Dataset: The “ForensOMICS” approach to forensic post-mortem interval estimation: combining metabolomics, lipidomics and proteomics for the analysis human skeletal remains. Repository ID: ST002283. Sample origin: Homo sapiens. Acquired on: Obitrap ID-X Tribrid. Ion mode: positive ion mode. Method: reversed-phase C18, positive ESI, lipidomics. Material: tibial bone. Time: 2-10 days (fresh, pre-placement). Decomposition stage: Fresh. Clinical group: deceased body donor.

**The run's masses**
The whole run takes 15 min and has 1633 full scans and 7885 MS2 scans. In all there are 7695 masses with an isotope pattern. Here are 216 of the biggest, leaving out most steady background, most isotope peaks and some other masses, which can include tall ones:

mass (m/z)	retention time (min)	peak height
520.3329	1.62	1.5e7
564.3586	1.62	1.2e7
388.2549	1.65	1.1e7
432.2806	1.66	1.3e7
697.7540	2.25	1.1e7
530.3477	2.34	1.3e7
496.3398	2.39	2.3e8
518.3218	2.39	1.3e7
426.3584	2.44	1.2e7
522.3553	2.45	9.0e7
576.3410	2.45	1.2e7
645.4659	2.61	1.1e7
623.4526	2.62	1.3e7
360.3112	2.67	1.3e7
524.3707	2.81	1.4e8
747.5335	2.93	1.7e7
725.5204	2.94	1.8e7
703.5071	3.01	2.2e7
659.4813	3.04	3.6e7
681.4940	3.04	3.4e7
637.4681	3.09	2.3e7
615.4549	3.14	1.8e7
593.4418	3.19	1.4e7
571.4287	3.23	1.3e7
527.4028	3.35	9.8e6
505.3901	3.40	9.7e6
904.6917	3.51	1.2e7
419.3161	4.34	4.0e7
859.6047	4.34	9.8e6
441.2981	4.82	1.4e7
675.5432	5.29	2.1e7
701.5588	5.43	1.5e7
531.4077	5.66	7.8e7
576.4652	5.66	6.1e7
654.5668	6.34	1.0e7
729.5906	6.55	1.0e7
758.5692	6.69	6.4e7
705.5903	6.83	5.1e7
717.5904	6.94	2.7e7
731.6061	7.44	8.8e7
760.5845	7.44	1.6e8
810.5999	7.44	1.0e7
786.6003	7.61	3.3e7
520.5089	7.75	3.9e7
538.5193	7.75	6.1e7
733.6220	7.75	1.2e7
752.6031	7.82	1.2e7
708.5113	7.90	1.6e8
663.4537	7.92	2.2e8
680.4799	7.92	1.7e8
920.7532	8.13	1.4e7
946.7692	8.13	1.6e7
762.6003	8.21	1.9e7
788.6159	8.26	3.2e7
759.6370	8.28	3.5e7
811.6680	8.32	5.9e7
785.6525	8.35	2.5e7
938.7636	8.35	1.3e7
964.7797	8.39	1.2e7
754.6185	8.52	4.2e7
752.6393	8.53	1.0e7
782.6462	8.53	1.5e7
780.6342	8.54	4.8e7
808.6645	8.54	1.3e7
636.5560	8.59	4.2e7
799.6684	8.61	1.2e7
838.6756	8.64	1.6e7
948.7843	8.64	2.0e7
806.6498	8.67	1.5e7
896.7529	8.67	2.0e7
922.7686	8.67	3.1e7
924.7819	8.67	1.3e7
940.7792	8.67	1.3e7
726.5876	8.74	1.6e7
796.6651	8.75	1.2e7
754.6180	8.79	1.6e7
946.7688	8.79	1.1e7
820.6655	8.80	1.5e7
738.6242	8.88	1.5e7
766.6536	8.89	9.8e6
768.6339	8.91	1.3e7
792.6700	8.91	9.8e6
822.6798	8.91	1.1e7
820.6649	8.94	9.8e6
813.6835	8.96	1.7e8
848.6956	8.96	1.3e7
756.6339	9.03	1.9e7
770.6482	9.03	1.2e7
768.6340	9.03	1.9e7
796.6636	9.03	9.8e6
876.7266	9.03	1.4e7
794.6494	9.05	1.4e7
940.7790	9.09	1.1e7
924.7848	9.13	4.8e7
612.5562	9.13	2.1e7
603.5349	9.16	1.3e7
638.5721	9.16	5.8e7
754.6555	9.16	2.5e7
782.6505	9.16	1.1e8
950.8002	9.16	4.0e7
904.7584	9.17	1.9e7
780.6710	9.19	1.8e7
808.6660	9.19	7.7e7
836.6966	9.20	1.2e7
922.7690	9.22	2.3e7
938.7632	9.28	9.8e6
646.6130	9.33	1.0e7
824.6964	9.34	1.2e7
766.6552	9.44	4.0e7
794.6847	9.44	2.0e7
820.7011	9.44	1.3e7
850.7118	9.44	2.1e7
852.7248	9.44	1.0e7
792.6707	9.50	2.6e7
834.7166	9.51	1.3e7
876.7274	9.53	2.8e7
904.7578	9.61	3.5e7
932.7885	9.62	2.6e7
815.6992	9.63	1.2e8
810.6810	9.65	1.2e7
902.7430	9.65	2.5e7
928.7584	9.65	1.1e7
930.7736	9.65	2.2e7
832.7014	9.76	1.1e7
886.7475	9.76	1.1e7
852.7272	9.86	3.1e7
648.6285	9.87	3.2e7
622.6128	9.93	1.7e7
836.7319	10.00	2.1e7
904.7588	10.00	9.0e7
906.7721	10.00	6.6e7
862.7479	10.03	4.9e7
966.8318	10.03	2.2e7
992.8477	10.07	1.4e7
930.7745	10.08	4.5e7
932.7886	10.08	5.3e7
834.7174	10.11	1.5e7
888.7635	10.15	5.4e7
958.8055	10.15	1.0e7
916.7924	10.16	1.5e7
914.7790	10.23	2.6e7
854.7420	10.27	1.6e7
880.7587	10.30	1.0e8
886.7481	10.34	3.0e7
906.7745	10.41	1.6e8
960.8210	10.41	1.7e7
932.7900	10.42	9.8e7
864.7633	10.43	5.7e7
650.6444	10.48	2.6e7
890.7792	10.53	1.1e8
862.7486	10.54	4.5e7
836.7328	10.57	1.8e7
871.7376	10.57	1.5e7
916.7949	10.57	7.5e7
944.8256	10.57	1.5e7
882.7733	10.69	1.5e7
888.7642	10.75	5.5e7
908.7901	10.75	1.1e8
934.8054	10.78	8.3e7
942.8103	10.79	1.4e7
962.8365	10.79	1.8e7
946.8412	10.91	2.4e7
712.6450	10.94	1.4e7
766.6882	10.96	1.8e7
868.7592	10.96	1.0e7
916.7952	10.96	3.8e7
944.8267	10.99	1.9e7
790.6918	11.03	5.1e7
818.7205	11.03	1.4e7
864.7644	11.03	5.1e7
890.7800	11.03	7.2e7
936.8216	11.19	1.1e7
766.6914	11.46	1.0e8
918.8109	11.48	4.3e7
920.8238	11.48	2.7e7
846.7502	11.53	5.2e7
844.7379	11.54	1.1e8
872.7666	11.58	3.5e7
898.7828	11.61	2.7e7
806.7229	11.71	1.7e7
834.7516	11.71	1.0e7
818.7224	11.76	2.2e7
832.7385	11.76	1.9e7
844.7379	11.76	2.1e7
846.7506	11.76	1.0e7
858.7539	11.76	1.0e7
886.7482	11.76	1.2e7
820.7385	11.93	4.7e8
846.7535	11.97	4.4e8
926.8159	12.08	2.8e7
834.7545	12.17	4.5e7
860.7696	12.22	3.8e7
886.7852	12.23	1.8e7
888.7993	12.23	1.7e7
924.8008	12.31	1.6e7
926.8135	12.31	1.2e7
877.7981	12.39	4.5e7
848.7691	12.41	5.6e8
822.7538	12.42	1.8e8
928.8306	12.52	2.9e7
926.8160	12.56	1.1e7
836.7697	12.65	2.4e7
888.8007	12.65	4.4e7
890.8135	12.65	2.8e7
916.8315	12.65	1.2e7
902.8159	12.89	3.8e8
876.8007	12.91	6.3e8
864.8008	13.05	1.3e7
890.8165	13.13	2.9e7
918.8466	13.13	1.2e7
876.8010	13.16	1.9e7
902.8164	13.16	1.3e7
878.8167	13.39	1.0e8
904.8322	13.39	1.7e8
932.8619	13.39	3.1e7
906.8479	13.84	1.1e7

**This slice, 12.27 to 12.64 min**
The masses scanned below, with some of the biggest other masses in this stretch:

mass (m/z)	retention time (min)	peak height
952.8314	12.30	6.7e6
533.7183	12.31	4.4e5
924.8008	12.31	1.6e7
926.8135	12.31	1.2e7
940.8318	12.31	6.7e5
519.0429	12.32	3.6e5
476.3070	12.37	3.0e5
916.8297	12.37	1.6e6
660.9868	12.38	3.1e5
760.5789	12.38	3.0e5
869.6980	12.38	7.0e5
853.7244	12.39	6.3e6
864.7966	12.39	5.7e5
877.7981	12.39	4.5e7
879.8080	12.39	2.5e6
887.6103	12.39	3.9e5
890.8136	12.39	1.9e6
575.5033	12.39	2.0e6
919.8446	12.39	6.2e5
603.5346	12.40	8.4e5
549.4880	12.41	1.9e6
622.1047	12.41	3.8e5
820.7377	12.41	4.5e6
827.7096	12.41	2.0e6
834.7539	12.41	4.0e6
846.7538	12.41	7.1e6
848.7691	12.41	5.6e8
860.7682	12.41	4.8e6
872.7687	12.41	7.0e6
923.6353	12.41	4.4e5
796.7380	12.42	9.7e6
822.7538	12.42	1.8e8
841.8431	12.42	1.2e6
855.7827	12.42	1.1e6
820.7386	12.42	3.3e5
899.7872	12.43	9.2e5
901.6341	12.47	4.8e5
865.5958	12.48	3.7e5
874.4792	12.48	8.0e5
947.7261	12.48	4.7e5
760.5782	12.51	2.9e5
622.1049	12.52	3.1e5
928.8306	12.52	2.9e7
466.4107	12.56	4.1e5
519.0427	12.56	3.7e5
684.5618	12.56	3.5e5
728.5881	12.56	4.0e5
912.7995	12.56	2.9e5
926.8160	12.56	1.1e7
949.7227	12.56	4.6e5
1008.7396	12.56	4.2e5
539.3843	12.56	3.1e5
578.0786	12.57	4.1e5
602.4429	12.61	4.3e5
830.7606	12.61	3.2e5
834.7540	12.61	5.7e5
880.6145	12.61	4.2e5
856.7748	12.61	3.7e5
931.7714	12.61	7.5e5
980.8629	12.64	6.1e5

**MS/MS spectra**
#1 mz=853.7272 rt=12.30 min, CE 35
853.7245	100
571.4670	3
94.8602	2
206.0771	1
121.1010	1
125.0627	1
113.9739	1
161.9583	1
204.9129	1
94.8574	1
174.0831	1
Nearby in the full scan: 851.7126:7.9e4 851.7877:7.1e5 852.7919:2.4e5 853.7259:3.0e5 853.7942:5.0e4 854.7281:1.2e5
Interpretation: The ion is C53H98NaO6+. A better scan would help confirm this.

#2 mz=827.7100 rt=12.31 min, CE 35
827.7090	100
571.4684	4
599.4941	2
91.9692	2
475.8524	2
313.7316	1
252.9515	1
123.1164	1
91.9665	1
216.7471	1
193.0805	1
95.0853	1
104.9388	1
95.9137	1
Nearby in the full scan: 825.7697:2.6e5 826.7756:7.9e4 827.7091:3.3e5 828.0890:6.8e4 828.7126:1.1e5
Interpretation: Tentative composition C51H96NaO6+. A better scan would help confirm this.

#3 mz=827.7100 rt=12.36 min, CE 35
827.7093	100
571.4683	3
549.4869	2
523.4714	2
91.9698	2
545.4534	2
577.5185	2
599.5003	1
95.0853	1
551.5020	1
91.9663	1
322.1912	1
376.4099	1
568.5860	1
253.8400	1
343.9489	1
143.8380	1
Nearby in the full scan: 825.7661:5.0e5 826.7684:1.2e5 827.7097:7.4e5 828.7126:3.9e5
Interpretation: C51H96NaO6+; most likely C51H96O6 as [M+Na]+. No structure assigned. (p = 0.83).
Peak formulas, by exact mass:
  827.7093 C51H96NaO6+ (precursor)
  599.5003 C37H68NaO4+
  577.5185 C37H69O4+
  571.4683 C35H64NaO4+
  549.4869 C35H65O4+
  523.4714 C33H63O4+
  95.0853 C7H11+

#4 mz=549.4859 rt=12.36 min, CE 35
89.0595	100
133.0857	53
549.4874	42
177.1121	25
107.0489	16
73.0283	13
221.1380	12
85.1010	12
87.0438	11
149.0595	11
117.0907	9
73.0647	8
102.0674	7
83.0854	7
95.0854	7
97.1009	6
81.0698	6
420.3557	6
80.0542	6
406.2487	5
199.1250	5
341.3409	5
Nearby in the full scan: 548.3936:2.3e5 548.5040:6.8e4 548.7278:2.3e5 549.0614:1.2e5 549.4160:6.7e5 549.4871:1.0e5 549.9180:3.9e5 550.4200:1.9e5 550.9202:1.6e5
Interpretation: Elutes with scan 3, whose fragments include this mass, so it may be a piece formed before the scan. Without that clue: By mass alone: 133.0857 C6H13O3+, 117.0907 C6H13O2+, 107.0489 C7H7O+, 97.1009 C7H13+, 95.0854 C7H11+, 89.0595 C4H9O2+, 87.0438 C4H7O2+, 85.1010 C6H13+, 83.0854 C6H11+, 81.0698 C6H9+, 73.0647 C4H9O+, 73.0283 C3H5O2+. Possible markers: 133.0857 (polyethylene glycol unit), 89.0595 (polyethylene glycol unit). No confident formula. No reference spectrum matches. The spectrum may be mixed.

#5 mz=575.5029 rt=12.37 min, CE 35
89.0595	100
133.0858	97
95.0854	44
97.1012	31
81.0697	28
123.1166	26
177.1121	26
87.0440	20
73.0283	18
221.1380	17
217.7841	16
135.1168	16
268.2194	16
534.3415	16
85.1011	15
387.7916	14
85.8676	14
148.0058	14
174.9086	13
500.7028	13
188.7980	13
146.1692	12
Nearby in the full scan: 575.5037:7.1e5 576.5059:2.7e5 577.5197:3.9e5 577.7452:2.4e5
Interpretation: Tentative composition C37H67O4+. (p = 0.56).
Peak formulas, by exact mass:
  135.1168 C10H15+
  123.1166 C9H15+
  97.1012 C7H13+
  95.0854 C7H11+
  87.0440 C4H7O2+
  85.1011 C6H13+
  81.0697 C6H9+
  73.0283 C3H5O2+

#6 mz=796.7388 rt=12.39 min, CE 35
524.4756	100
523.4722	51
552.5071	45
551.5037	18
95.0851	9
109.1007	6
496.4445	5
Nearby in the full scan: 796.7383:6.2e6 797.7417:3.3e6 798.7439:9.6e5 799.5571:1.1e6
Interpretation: Level 3: TG 46:0 | C49H94O6 | [M+NH4]+. Sum composition; the individual chains are not resolved.
Peak formulas, by exact mass:
  551.5037 C35H67O4+
  523.4722 C33H63O4+
  109.1007 C8H13+
  95.0851 C7H11+

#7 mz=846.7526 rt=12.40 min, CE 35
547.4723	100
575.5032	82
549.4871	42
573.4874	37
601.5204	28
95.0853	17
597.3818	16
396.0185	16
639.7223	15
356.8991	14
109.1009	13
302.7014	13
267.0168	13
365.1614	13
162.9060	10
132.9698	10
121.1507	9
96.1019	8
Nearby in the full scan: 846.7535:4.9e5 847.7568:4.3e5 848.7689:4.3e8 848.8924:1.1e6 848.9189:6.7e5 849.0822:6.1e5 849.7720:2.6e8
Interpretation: [M+NH4]+ of TG 50:3, C53H96O6 (rule-based lipid annotation).
Peak formulas, by exact mass:
  575.5032 C37H67O4+
  573.4874 C37H65O4+
  549.4871 C35H65O4+
  547.4723 C35H63O4+
  109.1009 C8H13+
  95.0853 C7H11+

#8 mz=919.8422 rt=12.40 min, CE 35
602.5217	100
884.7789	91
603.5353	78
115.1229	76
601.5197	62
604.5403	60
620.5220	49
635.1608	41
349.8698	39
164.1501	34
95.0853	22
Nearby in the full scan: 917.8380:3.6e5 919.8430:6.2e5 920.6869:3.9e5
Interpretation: Tentative composition C57H111N2O6+. This ion alone may not settle the call. (p = 0.83).
Peak formulas, by exact mass:
  620.5220 C38H70NO5+
  604.5403 C39H72O4+•
  603.5353 C39H71O4+
  115.1229 C6H15N2+
  95.0853 C7H11+

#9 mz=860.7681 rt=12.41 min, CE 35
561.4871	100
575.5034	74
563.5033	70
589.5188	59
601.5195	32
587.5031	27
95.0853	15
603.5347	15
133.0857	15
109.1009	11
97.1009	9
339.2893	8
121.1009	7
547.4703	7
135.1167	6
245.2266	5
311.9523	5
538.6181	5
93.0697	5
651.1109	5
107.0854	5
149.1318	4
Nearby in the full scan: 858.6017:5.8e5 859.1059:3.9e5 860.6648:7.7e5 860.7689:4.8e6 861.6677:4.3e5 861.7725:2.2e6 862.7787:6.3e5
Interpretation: Lipid: TG 51:3 (C54H98O6, [M+NH4]+). Sum composition; the individual chains are not resolved.
Peak formulas, by exact mass:
  603.5347 C39H71O4+
  601.5195 C39H69O4+
  589.5188 C38H69O4+
  587.5031 C38H67O4+
  575.5034 C37H67O4+
  563.5033 C36H67O4+
  561.4871 C36H65O4+
  547.4703 C35H63O4+
  339.2893 C21H39O3+
  245.2266 C18H29+
  149.1318 C11H17+
  135.1167 C10H15+
  121.1009 C9H13+
  109.1009 C8H13+
  107.0854 C8H11+
  97.1009 C7H13+
  95.0853 C7H11+
  93.0697 C7H9+

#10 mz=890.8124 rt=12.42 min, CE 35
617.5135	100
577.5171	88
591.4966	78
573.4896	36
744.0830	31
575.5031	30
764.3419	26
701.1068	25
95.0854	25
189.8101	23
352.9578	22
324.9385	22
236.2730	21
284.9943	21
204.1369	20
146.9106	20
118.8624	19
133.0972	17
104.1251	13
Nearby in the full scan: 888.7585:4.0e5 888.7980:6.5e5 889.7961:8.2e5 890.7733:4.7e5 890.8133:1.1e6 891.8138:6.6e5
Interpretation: The ion is C56H108NO6+. A better scan would help confirm this. Much of the strong signal is not assigned to this ion.

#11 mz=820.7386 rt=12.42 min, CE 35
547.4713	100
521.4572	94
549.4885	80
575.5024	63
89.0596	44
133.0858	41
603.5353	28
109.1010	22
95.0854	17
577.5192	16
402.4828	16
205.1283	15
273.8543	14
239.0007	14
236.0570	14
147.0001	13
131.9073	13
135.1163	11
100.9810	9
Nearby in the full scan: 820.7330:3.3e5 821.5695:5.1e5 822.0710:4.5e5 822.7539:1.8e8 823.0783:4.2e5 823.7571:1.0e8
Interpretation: Lipid: TG 48:2 (C51H94O6, [M+NH4]+). Only the total of carbons and double bonds is known.
Peak formulas, by exact mass:
  603.5353 C39H71O4+
  577.5192 C37H69O4+
  575.5024 C37H67O4+
  549.4885 C35H65O4+
  547.4713 C35H63O4+
  521.4572 C33H61O4+
  135.1163 C10H15+
  109.1010 C8H13+
  95.0854 C7H11+

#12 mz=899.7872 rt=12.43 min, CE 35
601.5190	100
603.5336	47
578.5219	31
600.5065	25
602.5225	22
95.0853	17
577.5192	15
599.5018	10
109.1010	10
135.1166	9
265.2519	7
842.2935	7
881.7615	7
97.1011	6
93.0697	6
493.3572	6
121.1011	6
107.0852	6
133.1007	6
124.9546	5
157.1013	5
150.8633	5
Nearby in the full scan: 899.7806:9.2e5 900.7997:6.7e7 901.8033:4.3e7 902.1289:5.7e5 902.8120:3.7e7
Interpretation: Tentative composition C57H104NO6+.

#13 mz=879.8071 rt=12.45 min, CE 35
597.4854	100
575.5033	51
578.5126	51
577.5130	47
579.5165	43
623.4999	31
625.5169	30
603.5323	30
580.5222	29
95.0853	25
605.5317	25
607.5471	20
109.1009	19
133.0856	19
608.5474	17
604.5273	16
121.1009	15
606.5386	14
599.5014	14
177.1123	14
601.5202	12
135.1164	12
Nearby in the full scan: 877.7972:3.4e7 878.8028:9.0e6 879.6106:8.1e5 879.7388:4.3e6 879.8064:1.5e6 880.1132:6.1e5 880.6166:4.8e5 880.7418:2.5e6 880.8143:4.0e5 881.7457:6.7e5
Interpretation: By mass alone: 135.1164 C10H15+, 133.0856 C6H13O3+, 121.1009 C9H13+, 109.1009 C8H13+, 95.0853 C7H11+. Possible markers: 133.0856 (polyethylene glycol unit). No confident formula. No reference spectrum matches. The spectrum may be mixed.

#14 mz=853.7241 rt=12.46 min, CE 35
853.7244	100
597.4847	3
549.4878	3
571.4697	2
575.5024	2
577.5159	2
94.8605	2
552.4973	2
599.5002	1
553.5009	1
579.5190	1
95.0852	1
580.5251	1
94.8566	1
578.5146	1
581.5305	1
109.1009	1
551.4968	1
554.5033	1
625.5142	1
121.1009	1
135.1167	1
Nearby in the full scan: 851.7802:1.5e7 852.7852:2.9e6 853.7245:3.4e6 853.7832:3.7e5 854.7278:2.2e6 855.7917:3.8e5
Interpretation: C53H98NaO6+; most likely C53H98O6 as [M+Na]+. No structure assigned. (p = 0.97). Class: Glycerolipids.
Peak formulas, by exact mass:
  853.7244 C53H98NaO6+ (precursor)
  625.5142 C39H70NaO4+
  597.4847 C37H66NaO4+
  575.5024 C37H67O4+
  549.4878 C35H65O4+
  135.1167 C10H15+
  121.1009 C9H13+
  109.1009 C8H13+
  95.0852 C7H11+

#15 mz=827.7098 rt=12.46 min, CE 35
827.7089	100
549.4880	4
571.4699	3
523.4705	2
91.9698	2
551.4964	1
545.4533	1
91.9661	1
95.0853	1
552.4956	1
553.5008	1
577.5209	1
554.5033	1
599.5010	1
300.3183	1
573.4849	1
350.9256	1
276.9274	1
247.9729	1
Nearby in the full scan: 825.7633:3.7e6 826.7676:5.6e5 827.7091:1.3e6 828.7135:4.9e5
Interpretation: C51H96NaO6+; most likely C51H96O6 as [M+Na]+. No structure assigned. (p = 0.84). Class: Glycerolipids.
Peak formulas, by exact mass:
  827.7089 C51H96NaO6+ (precursor)
  599.5010 C37H68NaO4+
  571.4699 C35H64NaO4+
  549.4880 C35H65O4+
  95.0853 C7H11+

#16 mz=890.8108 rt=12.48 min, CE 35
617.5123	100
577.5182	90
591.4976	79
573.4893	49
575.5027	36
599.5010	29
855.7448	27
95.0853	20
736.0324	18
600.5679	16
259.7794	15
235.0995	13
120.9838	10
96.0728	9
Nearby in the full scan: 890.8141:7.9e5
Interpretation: Tentative composition C56H106NO6+.

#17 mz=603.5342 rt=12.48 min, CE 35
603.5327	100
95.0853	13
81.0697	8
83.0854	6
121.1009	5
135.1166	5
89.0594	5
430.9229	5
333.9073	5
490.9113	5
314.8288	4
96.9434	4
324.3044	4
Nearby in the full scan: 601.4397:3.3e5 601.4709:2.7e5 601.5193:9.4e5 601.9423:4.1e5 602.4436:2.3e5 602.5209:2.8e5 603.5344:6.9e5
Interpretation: The ion is C39H71O4+. (p = 0.98). Class: Glycerolipids.
Peak formulas, by exact mass:
  603.5327 C39H71O4+ (precursor)
  135.1166 C10H15+
  121.1009 C9H13+
  95.0853 C7H11+
  83.0854 C6H11+
  81.0697 C6H9+

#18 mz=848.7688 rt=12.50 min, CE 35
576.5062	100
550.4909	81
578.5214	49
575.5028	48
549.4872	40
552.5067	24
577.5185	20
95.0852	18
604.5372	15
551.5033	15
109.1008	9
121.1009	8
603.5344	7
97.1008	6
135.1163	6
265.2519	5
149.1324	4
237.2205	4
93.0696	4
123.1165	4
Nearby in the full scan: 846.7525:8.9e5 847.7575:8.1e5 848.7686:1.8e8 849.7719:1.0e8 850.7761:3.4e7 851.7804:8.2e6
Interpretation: Appears at about the same time as scan 14, and the two masses fit one molecule, C53H98O6, as [M+Na]+ there and [M+NH4]+ here. triacylglycerol; TG 50:2; C53H98O6; [M+NH4]+.
Peak formulas, by exact mass:
  603.5344 C39H71O4+
  577.5185 C37H69O4+
  575.5028 C37H67O4+
  551.5033 C35H67O4+
  549.4872 C35H65O4+
  265.2519 C18H33O+
  237.2205 C16H29O+
  149.1324 C11H17+
  135.1163 C10H15+
  123.1165 C9H15+
  121.1009 C9H13+
  109.1008 C8H13+
  97.1008 C7H13+
  95.0852 C7H11+
  93.0696 C7H9+

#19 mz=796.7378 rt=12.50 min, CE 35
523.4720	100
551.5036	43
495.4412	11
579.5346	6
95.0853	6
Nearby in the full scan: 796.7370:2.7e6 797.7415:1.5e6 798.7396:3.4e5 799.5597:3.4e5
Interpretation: [M+NH4]+ of TG 46:0, C49H94O6 (rule-based lipid annotation).
Peak formulas, by exact mass:
  579.5346 C37H71O4+
  551.5036 C35H67O4+
  523.4720 C33H63O4+
  495.4412 C31H59O4+
  95.0853 C7H11+

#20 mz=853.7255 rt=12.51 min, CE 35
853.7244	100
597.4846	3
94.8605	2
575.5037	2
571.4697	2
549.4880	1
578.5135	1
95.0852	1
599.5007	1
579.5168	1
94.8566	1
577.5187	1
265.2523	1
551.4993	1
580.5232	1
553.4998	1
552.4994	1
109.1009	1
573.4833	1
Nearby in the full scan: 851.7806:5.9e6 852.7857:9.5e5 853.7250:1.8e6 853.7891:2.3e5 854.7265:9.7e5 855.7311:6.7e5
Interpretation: Appears at about the same time as scan 18, and the two masses fit one molecule, C53H98O6, as [M+NH4]+ there and [M+Na]+ here. The ion is then C53H98NaO6+.
Peak formulas, by exact mass:
  853.7244 C53H98NaO6+ (precursor)
  597.4846 C37H66NaO4+
  577.5187 C37H69O4+
  575.5037 C37H67O4+
  573.4833 C35H66NaO4+
  551.4993 C33H68NaO4+
  549.4880 C35H65O4+
  265.2523 C18H33O+
  109.1009 C8H13+
  95.0852 C7H11+

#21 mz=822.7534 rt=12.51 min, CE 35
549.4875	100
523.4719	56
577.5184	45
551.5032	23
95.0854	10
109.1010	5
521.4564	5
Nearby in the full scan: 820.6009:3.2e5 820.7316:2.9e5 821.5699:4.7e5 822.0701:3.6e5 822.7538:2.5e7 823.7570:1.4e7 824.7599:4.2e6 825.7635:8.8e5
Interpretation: Comes out with scan 3, and together they fit one molecule, C51H96O6, as [M+Na]+ there and [M+NH4]+ here. Level 3: TG 48:1 | C51H96O6 | [M+NH4]+.
Peak formulas, by exact mass:
  577.5184 C37H69O4+
  551.5032 C35H67O4+
  549.4875 C35H65O4+
  523.4719 C33H63O4+
  521.4564 C33H61O4+
  109.1010 C8H13+
  95.0854 C7H11+

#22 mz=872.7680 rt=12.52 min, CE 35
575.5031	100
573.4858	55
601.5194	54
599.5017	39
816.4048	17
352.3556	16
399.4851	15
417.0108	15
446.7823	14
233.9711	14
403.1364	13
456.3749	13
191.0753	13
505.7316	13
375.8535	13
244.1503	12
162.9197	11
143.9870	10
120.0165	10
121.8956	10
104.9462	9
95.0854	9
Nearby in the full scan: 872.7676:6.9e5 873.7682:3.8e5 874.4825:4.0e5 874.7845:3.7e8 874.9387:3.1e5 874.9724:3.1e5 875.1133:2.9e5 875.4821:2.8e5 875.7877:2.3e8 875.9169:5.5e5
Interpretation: triacylglycerol; TG 52:4; C55H98O6; [M+NH4]+. Sum composition; the individual chains are not resolved.
Peak formulas, by exact mass:
  601.5194 C39H69O4+
  599.5017 C39H67O4+
  575.5031 C37H67O4+
  573.4858 C37H65O4+
  456.3749 C34H48+•
  352.3556 C23H46NO+
  95.0854 C7H11+

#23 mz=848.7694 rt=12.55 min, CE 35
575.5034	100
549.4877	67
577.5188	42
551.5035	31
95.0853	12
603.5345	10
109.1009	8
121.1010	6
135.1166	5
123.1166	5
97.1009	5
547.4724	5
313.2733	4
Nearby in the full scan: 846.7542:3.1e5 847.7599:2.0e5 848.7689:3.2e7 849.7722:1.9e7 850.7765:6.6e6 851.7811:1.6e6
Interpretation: Appears at about the same time as scan 14, and together they fit one molecule, C53H98O6, as [M+Na]+ there and [M+NH4]+ here. Lipid: TG 50:2 (C53H98O6, [M+NH4]+). Only the total of carbons and double bonds is known.
Peak formulas, by exact mass:
  603.5345 C39H71O4+
  577.5188 C37H69O4+
  575.5034 C37H67O4+
  551.5035 C35H67O4+
  549.4877 C35H65O4+
  547.4724 C35H63O4+
  313.2733 C19H37O3+
  135.1166 C10H15+
  123.1166 C9H15+
  121.1010 C9H13+
  109.1009 C8H13+
  97.1009 C7H13+
  95.0853 C7H11+

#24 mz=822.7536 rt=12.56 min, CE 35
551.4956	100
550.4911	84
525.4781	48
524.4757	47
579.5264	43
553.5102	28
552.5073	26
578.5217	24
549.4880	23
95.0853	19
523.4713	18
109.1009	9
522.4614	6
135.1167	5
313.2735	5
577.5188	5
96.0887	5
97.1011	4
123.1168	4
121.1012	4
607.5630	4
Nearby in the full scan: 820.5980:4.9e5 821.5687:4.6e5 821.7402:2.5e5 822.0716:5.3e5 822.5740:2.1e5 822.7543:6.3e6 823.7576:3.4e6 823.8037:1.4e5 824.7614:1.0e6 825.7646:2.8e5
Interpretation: This mass peaks at the same time as that of scan 3, and together they fit one molecule, C51H96O6, as [M+Na]+ there and [M+NH4]+ here. [M+NH4]+ of TG 48:1, C51H96O6 (rule-based lipid annotation).
Peak formulas, by exact mass:
  607.5630 C39H75O4+
  577.5188 C37H69O4+
  549.4880 C35H65O4+
  523.4713 C33H63O4+
  313.2735 C19H37O3+
  135.1167 C10H15+
  123.1168 C9H15+
  121.1012 C9H13+
  109.1009 C8H13+
  97.1011 C7H13+
  95.0853 C7H11+

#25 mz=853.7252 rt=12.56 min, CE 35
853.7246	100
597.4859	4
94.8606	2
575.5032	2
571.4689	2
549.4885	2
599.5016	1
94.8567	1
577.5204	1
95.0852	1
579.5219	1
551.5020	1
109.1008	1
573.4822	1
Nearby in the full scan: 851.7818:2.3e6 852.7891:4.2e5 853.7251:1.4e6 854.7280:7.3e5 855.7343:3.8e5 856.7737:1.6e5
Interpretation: Appears at about the same time as scan 18, and together they fit one molecule, C53H98O6, as [M+NH4]+ there and [M+Na]+ here. The ion is then C53H98NaO6+.
Peak formulas, by exact mass:
  853.7246 C53H98NaO6+ (precursor)
  597.4859 C37H66NaO4+
  575.5032 C37H67O4+
  573.4822 C35H66NaO4+
  549.4885 C35H65O4+
  109.1008 C8H13+
  95.0852 C7H11+

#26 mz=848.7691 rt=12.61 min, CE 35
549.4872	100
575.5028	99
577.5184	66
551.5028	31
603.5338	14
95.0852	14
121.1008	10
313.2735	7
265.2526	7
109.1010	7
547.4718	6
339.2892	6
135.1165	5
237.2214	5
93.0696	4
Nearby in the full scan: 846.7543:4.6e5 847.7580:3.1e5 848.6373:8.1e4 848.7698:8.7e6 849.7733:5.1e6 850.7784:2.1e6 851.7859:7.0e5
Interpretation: Appears at about the same time as scan 14, and the two masses fit one molecule, C53H98O6, as [M+Na]+ there and [M+NH4]+ here. Level 3: TG 50:2 | C53H98O6 | [M+NH4]+. Only the total of carbons and double bonds is known.
Peak formulas, by exact mass:
  603.5338 C39H71O4+
  577.5184 C37H69O4+
  575.5028 C37H67O4+
  551.5028 C35H67O4+
  549.4872 C35H65O4+
  547.4718 C35H63O4+
  339.2892 C21H39O3+
  313.2735 C19H37O3+
  265.2526 C18H33O+
  237.2214 C16H29O+
  135.1165 C10H15+
  121.1008 C9H13+
  109.1010 C8H13+
  95.0852 C7H11+
  93.0696 C7H9+

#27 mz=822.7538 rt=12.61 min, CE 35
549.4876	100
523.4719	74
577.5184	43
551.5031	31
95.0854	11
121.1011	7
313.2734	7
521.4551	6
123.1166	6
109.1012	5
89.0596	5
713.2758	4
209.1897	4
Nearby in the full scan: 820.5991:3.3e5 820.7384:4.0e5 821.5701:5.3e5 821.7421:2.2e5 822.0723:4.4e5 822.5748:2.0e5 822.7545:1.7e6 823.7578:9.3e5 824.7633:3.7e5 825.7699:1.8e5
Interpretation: This mass peaks at the same time as that of scan 3, and together they fit one molecule, C51H96O6, as [M+Na]+ there and [M+NH4]+ here. Level 3: TG 48:1 | C51H96O6 | [M+NH4]+. Only the total of carbons and double bonds is known.
Peak formulas, by exact mass:
  577.5184 C37H69O4+
  551.5031 C35H67O4+
  549.4876 C35H65O4+
  523.4719 C33H63O4+
  521.4551 C33H61O4+
  313.2734 C19H37O3+
  209.1897 C14H25O+
  123.1166 C9H15+
  121.1011 C9H13+
  109.1012 C8H13+
  95.0854 C7H11+

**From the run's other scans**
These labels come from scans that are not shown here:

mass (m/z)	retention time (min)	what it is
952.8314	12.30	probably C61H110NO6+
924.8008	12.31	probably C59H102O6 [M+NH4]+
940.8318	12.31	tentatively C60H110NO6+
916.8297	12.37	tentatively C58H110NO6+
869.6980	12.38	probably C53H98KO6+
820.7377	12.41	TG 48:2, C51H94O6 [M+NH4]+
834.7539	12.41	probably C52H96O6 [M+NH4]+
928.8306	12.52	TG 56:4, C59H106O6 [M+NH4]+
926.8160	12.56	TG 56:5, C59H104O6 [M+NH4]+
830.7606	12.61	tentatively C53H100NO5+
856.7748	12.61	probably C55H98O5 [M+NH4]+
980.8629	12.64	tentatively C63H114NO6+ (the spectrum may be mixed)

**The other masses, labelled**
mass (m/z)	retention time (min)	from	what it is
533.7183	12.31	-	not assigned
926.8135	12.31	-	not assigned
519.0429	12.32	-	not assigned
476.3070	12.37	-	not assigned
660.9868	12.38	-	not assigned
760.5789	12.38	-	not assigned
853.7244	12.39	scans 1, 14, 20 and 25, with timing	probably [M+Na]+ of the molecule that gives 848.7691 (TG 50:2)
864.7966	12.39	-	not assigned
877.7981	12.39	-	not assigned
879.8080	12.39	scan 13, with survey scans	probably an isotope peak of 877.7981
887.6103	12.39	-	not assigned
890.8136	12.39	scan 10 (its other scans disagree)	probably C56H108NO6+ (the spectrum may be mixed)
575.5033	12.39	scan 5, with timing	C37H67O4+, probably an in-source fragment of the molecule that gives 848.7691 (TG 50:2)
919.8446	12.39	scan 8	tentatively C57H111N2O6+
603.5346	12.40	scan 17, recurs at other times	C39H71O4+ (perhaps background, or a peak's tail)
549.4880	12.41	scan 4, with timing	probably an in-source fragment of the molecule that gives 848.7691 (TG 50:2)
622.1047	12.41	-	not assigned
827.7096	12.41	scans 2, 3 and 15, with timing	probably [M+Na]+ of the molecule that gives 822.7538 (TG 48:1)
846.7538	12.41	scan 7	TG 50:3, C53H96O6 [M+NH4]+
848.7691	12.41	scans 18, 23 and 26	TG 50:2, C53H98O6 [M+NH4]+
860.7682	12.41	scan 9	TG 51:3, C54H98O6 [M+NH4]+
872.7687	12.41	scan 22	TG 52:4, C55H98O6 [M+NH4]+
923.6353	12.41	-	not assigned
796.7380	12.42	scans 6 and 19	TG 46:0, C49H94O6 [M+NH4]+
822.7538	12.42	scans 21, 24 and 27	TG 48:1, C51H96O6 [M+NH4]+
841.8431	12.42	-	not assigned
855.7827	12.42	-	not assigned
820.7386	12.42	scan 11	TG 48:2, C51H94O6 [M+NH4]+
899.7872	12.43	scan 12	perhaps an isotope peak of C57H104NO6+
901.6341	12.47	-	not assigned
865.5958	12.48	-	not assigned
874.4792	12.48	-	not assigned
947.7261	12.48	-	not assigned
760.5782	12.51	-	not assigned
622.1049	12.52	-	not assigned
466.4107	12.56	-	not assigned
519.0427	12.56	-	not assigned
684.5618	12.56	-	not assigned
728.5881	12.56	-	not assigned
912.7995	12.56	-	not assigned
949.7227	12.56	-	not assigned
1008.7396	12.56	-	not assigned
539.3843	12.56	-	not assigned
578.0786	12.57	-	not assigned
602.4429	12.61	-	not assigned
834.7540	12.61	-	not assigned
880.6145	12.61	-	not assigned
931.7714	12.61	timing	probably [M+Na]+ of the molecule that gives 926.8160 (TG 56:5)

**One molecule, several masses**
- At 12.41 min, 4 masses probably come from one molecule, TG 50:2 (C53H98O6): 848.7691 [M+NH4]+, 853.7244 [M+Na]+, 549.4880 fragment and 575.5033 fragment.
- At 12.42 min, 2 masses probably come from one molecule, TG 48:1 (C51H96O6): 822.7538 [M+NH4]+ and 827.7096 [M+Na]+.
- At 12.56 min, 2 masses probably come from one molecule, TG 56:5 (C59H104O6): 926.8160 [M+NH4]+ and 931.7714 [M+Na]+.